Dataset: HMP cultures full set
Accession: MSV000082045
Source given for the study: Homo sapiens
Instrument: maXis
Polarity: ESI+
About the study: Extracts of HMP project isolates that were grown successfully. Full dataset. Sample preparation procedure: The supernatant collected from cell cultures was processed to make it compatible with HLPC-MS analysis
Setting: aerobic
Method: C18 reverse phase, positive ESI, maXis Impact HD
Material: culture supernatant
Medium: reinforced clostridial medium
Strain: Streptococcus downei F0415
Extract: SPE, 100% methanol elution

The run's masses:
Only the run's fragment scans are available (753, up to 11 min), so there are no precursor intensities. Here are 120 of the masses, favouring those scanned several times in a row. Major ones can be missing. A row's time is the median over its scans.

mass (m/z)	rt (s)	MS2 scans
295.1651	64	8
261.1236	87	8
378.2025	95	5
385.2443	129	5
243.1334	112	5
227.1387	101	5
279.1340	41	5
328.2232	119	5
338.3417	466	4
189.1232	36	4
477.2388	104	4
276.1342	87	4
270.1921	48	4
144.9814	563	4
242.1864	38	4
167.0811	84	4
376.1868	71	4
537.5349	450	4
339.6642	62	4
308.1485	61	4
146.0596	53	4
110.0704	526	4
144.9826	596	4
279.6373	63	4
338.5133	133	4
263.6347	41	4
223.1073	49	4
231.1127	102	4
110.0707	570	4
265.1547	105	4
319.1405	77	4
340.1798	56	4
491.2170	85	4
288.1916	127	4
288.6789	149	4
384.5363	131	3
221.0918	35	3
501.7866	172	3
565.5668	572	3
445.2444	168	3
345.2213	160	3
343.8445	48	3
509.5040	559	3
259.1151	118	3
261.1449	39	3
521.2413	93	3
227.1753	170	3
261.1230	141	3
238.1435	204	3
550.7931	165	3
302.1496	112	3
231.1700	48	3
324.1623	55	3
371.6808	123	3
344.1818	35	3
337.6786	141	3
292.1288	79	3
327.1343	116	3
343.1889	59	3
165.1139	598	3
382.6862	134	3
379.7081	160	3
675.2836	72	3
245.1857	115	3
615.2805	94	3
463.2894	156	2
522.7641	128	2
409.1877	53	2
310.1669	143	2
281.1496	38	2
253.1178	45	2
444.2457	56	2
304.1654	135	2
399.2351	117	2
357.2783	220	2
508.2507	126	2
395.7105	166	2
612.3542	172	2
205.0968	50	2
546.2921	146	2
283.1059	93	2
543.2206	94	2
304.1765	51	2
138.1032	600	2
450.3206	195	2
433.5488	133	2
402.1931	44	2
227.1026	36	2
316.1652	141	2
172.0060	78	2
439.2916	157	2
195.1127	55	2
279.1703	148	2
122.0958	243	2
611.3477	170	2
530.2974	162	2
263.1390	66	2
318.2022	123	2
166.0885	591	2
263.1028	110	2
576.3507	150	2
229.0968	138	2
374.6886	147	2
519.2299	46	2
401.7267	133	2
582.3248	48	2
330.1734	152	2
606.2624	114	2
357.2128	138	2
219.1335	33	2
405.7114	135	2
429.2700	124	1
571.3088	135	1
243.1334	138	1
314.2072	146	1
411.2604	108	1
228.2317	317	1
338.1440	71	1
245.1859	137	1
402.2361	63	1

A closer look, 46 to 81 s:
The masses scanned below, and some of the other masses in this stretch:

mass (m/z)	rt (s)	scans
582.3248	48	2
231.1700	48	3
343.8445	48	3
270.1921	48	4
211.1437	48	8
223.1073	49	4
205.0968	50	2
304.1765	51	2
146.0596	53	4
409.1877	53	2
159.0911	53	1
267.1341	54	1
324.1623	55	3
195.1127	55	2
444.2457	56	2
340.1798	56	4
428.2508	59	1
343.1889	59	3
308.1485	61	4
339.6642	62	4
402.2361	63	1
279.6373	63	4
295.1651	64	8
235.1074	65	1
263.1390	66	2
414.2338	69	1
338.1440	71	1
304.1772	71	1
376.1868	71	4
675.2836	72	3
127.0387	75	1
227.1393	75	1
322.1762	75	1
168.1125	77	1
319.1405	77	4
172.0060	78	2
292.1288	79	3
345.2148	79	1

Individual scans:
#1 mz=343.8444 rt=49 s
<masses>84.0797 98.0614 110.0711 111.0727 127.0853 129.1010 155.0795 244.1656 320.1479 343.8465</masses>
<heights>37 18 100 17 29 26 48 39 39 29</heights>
Low-mass fragments fit 110.0711 C5H8N3+. Commonly read as 110.0711 (histidine immonium), though other structures fit.

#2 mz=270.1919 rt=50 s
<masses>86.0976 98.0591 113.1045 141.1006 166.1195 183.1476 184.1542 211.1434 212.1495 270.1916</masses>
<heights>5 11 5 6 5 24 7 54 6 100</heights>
[M+H]+ of C12H23N5O2; a weak lead is cyclo(L-Leu-Arg), CC(C)CC1NC(=O)C(CCCNC(=N)N)NC1=O or something close to it.
Annotated peaks:
- 98.0591 C5H8NO+
- 183.1476 C10H19N2O+ (loss of C2H5N3O)
- 184.1542 C8H18N5+ (loss of C4H6O2)
- 211.1434 C11H19N2O2+ (loss of CH5N3)
- 270.1916 C12H24N5O2+ (precursor)

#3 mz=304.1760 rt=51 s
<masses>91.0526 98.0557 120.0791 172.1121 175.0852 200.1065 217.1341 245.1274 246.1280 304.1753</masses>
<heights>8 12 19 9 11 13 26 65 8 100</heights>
[M+H]+ of C15H21N5O2; a weak lead is N=C(N)NCCCC1NC(=O)C(Cc2ccccc2)NC1=O or something close to it. A better scan would help confirm this.
Annotated peaks:
- 172.1121 C12H14N+
- 175.0852 C10H11N2O+
- 200.1065 C13H14NO+
- 245.1274 C14H17N2O2+ (loss of CH5N3)
- 304.1753 C15H22N5O2+ (precursor)

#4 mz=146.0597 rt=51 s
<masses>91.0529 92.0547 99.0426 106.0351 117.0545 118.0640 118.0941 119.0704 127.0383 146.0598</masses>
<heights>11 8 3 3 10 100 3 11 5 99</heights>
The ion is C9H8NO+. A better scan would help confirm this.
Annotated peaks:
- 118.0640 C8H8N+ (loss of CO)
- 146.0598 C9H8NO+ (precursor)

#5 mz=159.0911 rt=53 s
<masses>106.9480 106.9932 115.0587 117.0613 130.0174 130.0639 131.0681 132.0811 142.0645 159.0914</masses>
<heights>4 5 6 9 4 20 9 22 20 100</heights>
C10H11N2+; most likely C10H10N2 as [M+H]+. No structure assigned. Class: Indoles and derivatives. A better scan would help confirm this.
Annotated peaks:
- 130.0639 C9H8N+ (loss of CH3N)
- 132.0811 C9H10N+ (loss of HCN)
- 142.0645 C10H8N+ (loss of NH3)
- 159.0914 C10H11N2+ (precursor)
Chance of each structure for C10H10N2 [M+H]+:
- 1,2,3,4-tetrahydropyrrolo[2,3-b]indole, c1ccc2c3c([nH]c2c1)NCC3: 0.35
- 3-(aziridin-2-yl)-1H-indole, c1ccc2c(C3CN3)c[nH]c2c1: 0.13
- 2-(1H-indol-3-yl)ethanimine, N=CCc1c[nH]c2ccccc12: 0.07
- not listed: 0.45

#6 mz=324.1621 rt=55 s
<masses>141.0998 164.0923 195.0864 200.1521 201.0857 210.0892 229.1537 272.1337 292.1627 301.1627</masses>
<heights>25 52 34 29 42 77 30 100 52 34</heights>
Unassigned.

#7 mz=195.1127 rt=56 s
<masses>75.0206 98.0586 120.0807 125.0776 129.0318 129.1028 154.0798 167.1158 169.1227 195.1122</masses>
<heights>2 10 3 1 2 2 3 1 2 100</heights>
The ion is C10H15N2O2+. A better scan would help confirm this.

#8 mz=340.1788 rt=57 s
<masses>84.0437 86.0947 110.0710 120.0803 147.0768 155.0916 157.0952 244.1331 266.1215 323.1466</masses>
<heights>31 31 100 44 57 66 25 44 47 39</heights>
Low-mass fragments fit 155.0916 C6H11N4O+, 110.0710 C5H8N3+, 84.0437 C4H6NO+. Commonly read as 110.0710 (histidine immonium), 84.0437 (glutamate or glutamine fragment), though other structures fit.

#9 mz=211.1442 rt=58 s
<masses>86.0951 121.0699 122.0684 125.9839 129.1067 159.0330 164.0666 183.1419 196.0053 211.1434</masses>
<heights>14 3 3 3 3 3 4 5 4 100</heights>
Tentative composition C11H19N2O2+.

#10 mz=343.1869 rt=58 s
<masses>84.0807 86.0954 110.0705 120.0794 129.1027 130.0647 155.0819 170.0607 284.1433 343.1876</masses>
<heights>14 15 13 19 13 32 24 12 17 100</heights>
[M+H]+ of C17H22N6O2; a weak lead is NC(N)=NCCCC1NC(=O)C(Cc2c[nH]c3ccccc23)NC1=O or something close to it. A better scan would help confirm this.
Annotated peaks:
- 84.0807 C5H10N+
- 86.0954 C5H12N+
- 110.0705 C5H8N3+
- 129.1027 C6H13N2O+
- 130.0647 C9H8N+
- 155.0819 C7H11N2O2+
- 343.1876 C17H23N6O2+ (precursor)

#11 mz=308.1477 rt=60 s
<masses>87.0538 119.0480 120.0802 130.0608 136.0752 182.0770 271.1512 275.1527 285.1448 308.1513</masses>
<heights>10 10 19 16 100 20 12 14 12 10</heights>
C16H22NO5+; most likely C16H21NO5 as [M+H]+. No structure assigned. A better scan would help confirm this.
Annotated peaks:
- 119.0480 C8H7O+
- 136.0752 C8H10NO+
- 308.1513 C16H22NO5+ (precursor)
Chance of each structure for C16H21NO5 [M+H]+:
- 3-(4-hydroxyphenyl)-2-(3-oxoheptanoylamino)propanoic acid, CCCCC(=O)CC(=O)NC(Cc1ccc(O)cc1)C(=O)O: 0.24
- not listed: 0.76

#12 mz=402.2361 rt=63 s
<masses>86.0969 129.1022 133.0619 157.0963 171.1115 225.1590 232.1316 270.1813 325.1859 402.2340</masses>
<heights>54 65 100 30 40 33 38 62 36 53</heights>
Tentative composition C17H32N5O6+. A better scan would help confirm this.
Annotated peaks:
- 86.0969 C5H12N+
- 129.1022 C6H13N2O+
- 157.0963 C7H13N2O2+
- 171.1115 C8H15N2O2+
- 225.1590 C12H21N2O2+
- 232.1316 C14H18NO2+
- 325.1859 C15H25N4O4+ (loss of C2H7NO2)
- 402.2340 C17H32N5O6+ (precursor)

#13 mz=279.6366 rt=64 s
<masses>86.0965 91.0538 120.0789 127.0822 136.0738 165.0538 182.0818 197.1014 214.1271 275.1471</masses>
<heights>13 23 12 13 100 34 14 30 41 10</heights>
No annotation.

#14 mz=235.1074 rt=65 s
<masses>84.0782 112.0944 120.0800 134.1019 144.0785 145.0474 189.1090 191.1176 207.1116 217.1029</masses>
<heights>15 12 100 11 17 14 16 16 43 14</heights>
C12H15N2O3+; most likely C12H14N2O3 as [M+H]+. No structure assigned.
Annotated peaks:
- 191.1176 C11H15N2O+ (loss of CO2)
- 207.1116 C11H15N2O2+ (loss of CO)
Chance of each structure:
- CYCLO(-PHE-SER), O=C1NC(Cc2ccccc2)C(=O)NC1CO as [M+H]+: 0.10
- Ser-phe, NC(CO)C(=O)NC(Cc1ccccc1)C(=O)O as [M+H-H2O]+: 0.05
- not listed: 0.85

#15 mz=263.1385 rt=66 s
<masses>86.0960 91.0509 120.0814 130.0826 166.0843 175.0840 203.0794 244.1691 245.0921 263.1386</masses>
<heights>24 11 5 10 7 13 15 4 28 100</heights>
Tentative composition C14H19N2O3+. A better scan would help confirm this.

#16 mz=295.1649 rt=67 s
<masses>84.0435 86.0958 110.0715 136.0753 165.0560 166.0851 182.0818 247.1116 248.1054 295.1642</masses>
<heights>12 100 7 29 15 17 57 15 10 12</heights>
[M+H]+ of C15H22N2O4; a weak lead is H-Leu-Tyr-OH, CC(C)CC(N)C(=O)NC(Cc1ccc(O)cc1)C(=O)O or something close to it. Class: Carboxylic acids and derivatives.
Annotated peaks:
- 84.0435 C4H6NO+
- 86.0958 C5H12N+
- 136.0753 C8H10NO+
- 165.0560 C12H7N+•
- 166.0851 C9H12NO2+
- 295.1642 C15H23N2O4+ (precursor)
Chance of each structure for C15H22N2O4 [M+H]+:
- H-Leu-Tyr-OH, CC(C)CC(N)C(=O)NC(Cc1ccc(O)cc1)C(=O)O: 0.43
- Ile-Tyr, CCC(C)C(N)C(=O)NC(Cc1ccc(O)cc1)C(=O)O: 0.12
- 2-(2-aminohexanoylamino)-3-(4-hydroxyphenyl)propanoic acid, CCCCC(N)C(=O)NC(Cc1ccc(O)cc1)C(=O)O (in silico): 0.03
- not listed: 0.42

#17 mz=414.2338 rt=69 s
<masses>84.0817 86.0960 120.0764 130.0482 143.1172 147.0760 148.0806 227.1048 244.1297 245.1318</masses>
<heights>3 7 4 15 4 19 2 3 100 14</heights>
C18H32N5O6+; most likely C18H31N5O6 as [M+H]+. No structure assigned. A better scan would help confirm this.
Annotated peaks:
- 86.0960 C5H12N+
- 147.0760 C5H11N2O3+
Chance of each structure for C18H31N5O6 [M+H]+:
- CCC(C)C(NC(=O)CN)C(=O)N1CCCC1C(=O)NC(CCC(N)=O)C(=O)O (in silico): 0.09
- CC(C)CC(NC(=O)CN)C(=O)N1CCCC1C(=O)NC(CCC(N)=O)C(=O)O (in silico): 0.04
- not listed: 0.87

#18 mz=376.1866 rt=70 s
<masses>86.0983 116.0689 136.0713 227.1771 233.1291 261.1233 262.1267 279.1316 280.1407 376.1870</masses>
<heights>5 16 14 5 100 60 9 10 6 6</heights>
The ion is C19H26N3O5+. A better scan would help confirm this.

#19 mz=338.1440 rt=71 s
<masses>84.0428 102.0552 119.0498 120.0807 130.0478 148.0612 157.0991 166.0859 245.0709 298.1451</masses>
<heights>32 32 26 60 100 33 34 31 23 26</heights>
Low-mass fragments fit 148.0612 C6H6N5+.

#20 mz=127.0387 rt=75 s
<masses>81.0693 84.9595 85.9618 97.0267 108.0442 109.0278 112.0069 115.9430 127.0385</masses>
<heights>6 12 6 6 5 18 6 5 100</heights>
The ion is C6H7O3+.

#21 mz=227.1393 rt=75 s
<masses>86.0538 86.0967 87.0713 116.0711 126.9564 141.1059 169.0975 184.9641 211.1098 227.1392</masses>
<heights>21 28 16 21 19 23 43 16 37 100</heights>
Tentative composition C11H19N2O3+. A better scan would help confirm this.

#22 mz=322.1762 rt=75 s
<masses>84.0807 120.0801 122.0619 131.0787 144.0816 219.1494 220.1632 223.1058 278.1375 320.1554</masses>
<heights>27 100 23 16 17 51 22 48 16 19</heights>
C16H24N3O4+; most likely C16H23N3O4 as [M+H]+. No structure assigned.

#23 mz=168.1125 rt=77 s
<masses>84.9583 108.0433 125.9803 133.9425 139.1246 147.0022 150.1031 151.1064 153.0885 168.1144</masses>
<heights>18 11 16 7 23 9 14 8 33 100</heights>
Unknown.

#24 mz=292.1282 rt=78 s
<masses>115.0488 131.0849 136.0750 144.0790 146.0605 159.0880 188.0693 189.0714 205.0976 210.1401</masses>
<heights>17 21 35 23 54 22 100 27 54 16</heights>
The ion is C14H18N3O4+. A better scan would help confirm this.

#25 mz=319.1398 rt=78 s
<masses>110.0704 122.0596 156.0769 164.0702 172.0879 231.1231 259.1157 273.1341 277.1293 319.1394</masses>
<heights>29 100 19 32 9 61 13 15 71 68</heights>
C15H19N4O4+; most likely C15H18N4O4 as [M+H]+. No structure assigned.
Annotated peaks:
- 110.0704 C5H8N3+
- 122.0596 C7H8NO+
- 156.0769 C6H10N3O2+
- 164.0702 C9H10NO2+
- 231.1231 C12H15N4O+ (loss of C3H4O3)
- 273.1341 C14H17N4O2+ (loss of CH2O2)
- 277.1293 C13H17N4O3+ (loss of C2H2O)
- 319.1394 C15H19N4O4+ (precursor)
Chance of each structure for C15H18N4O4 [M+H]+:
- CC(=O)c1cccn1CCC(=O)NC(Cc1cnc[nH]1)C(=O)O (in silico): 0.17
- not listed: 0.83

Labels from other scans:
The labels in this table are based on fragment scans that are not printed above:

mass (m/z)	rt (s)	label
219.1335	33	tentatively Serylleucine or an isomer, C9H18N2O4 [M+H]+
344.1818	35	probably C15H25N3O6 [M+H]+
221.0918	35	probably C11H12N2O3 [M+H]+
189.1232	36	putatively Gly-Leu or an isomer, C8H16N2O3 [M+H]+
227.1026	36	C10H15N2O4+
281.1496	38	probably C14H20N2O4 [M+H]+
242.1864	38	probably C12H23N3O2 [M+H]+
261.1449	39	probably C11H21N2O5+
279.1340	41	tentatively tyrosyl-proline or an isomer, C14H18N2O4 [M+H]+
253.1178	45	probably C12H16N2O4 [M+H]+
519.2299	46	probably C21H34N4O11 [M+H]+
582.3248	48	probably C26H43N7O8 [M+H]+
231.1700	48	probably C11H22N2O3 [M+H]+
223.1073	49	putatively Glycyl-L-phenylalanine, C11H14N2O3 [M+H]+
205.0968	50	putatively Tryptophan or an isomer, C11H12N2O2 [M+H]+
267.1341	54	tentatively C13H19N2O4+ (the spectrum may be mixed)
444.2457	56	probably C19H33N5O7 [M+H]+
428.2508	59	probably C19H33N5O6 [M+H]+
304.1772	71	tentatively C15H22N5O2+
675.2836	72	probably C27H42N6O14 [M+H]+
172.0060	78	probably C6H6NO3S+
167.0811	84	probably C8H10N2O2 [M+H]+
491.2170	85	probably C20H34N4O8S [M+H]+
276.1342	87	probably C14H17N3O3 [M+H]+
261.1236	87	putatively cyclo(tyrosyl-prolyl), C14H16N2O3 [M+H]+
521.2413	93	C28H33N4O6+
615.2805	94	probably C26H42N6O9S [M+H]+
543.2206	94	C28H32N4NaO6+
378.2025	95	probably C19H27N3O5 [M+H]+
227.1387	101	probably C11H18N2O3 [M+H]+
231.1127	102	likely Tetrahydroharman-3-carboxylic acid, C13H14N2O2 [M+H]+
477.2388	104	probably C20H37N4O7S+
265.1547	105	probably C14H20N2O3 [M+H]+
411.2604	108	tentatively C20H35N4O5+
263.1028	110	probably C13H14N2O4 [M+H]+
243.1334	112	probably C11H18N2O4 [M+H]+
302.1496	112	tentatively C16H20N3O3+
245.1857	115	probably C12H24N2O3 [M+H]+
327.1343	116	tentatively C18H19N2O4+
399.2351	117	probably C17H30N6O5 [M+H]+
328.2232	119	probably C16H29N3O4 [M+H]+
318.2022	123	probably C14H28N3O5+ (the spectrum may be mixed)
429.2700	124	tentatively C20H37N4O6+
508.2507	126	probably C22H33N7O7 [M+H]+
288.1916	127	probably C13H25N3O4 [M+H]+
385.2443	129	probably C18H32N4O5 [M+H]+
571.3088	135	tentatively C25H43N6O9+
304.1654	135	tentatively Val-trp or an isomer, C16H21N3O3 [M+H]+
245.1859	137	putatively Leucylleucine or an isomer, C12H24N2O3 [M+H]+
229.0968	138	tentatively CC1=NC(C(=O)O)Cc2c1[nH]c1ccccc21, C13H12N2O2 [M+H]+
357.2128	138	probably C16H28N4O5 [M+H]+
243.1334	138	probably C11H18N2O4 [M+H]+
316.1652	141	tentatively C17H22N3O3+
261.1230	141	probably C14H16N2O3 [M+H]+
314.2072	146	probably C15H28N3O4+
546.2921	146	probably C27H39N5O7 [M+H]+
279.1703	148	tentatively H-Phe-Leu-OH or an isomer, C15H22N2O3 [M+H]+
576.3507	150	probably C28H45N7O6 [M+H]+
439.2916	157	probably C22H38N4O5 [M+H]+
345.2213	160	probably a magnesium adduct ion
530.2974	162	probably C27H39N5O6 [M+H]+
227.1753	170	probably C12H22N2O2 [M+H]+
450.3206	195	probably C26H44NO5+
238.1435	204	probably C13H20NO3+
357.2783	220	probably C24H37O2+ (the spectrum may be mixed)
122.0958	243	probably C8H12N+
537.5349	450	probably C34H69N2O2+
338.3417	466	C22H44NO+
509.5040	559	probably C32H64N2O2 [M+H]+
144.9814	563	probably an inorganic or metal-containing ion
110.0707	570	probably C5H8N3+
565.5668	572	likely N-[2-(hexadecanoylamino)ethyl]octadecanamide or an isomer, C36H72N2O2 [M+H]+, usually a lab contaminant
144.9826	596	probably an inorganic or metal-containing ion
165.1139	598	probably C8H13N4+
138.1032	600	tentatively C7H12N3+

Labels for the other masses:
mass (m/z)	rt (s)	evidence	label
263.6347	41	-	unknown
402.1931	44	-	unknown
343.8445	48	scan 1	unknown
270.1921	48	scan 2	tentatively cyclo(L-Leu-Arg) or an isomer, C12H23N5O2 [M+H]+
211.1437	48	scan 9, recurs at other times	tentatively C11H19N2O2+ (perhaps background, or a peak's tail)
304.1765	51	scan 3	tentatively N=C(N)NCCCC1NC(=O)C(Cc2ccccc2)NC1=O or an isomer, C15H21N5O2 [M+H]+
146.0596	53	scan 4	probably C9H8NO+
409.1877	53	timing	probably [2M+H]+ of the molecule that gives 205.0968 (putatively Tryptophan or an isomer)
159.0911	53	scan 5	probably C10H10N2 [M+H]+
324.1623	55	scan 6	unknown
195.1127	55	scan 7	probably C10H15N2O2+
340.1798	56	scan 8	unknown
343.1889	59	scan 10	tentatively NC(N)=NCCCC1NC(=O)C(Cc2c[nH]c3ccccc23)NC1=O or an isomer, C17H22N6O2 [M+H]+
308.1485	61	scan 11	probably C16H21NO5 [M+H]+
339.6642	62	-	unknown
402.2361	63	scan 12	tentatively C17H32N5O6+
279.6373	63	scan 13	unknown
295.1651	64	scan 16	tentatively H-Leu-Tyr-OH or an isomer, C15H22N2O4 [M+H]+
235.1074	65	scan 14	probably C12H14N2O3 [M+H]+
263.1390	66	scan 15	tentatively C14H19N2O3+
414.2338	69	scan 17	probably C18H31N5O6 [M+H]+
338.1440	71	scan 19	unknown
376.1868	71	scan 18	probably C19H26N3O5+
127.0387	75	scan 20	probably C6H7O3+
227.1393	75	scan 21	tentatively C11H19N2O3+
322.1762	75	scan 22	probably C16H23N3O4 [M+H]+
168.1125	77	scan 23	unknown
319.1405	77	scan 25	probably C15H18N4O4 [M+H]+
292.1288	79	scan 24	probably C14H18N3O4+
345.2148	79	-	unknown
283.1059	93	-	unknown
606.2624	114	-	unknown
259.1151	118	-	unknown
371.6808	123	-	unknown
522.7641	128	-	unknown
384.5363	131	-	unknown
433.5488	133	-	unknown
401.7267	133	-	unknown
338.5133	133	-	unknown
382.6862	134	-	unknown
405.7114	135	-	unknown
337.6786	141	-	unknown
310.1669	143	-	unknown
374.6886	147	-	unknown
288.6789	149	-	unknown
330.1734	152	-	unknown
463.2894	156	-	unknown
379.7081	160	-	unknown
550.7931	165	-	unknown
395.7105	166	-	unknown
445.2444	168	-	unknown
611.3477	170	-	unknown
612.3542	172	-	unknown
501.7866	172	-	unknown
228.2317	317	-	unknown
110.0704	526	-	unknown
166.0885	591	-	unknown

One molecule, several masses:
- At 50 s, 2 masses probably come from one molecule, putatively Tryptophan or an isomer (C11H12N2O2): 205.0968 [M+H]+ and 409.1877 [2M+H]+.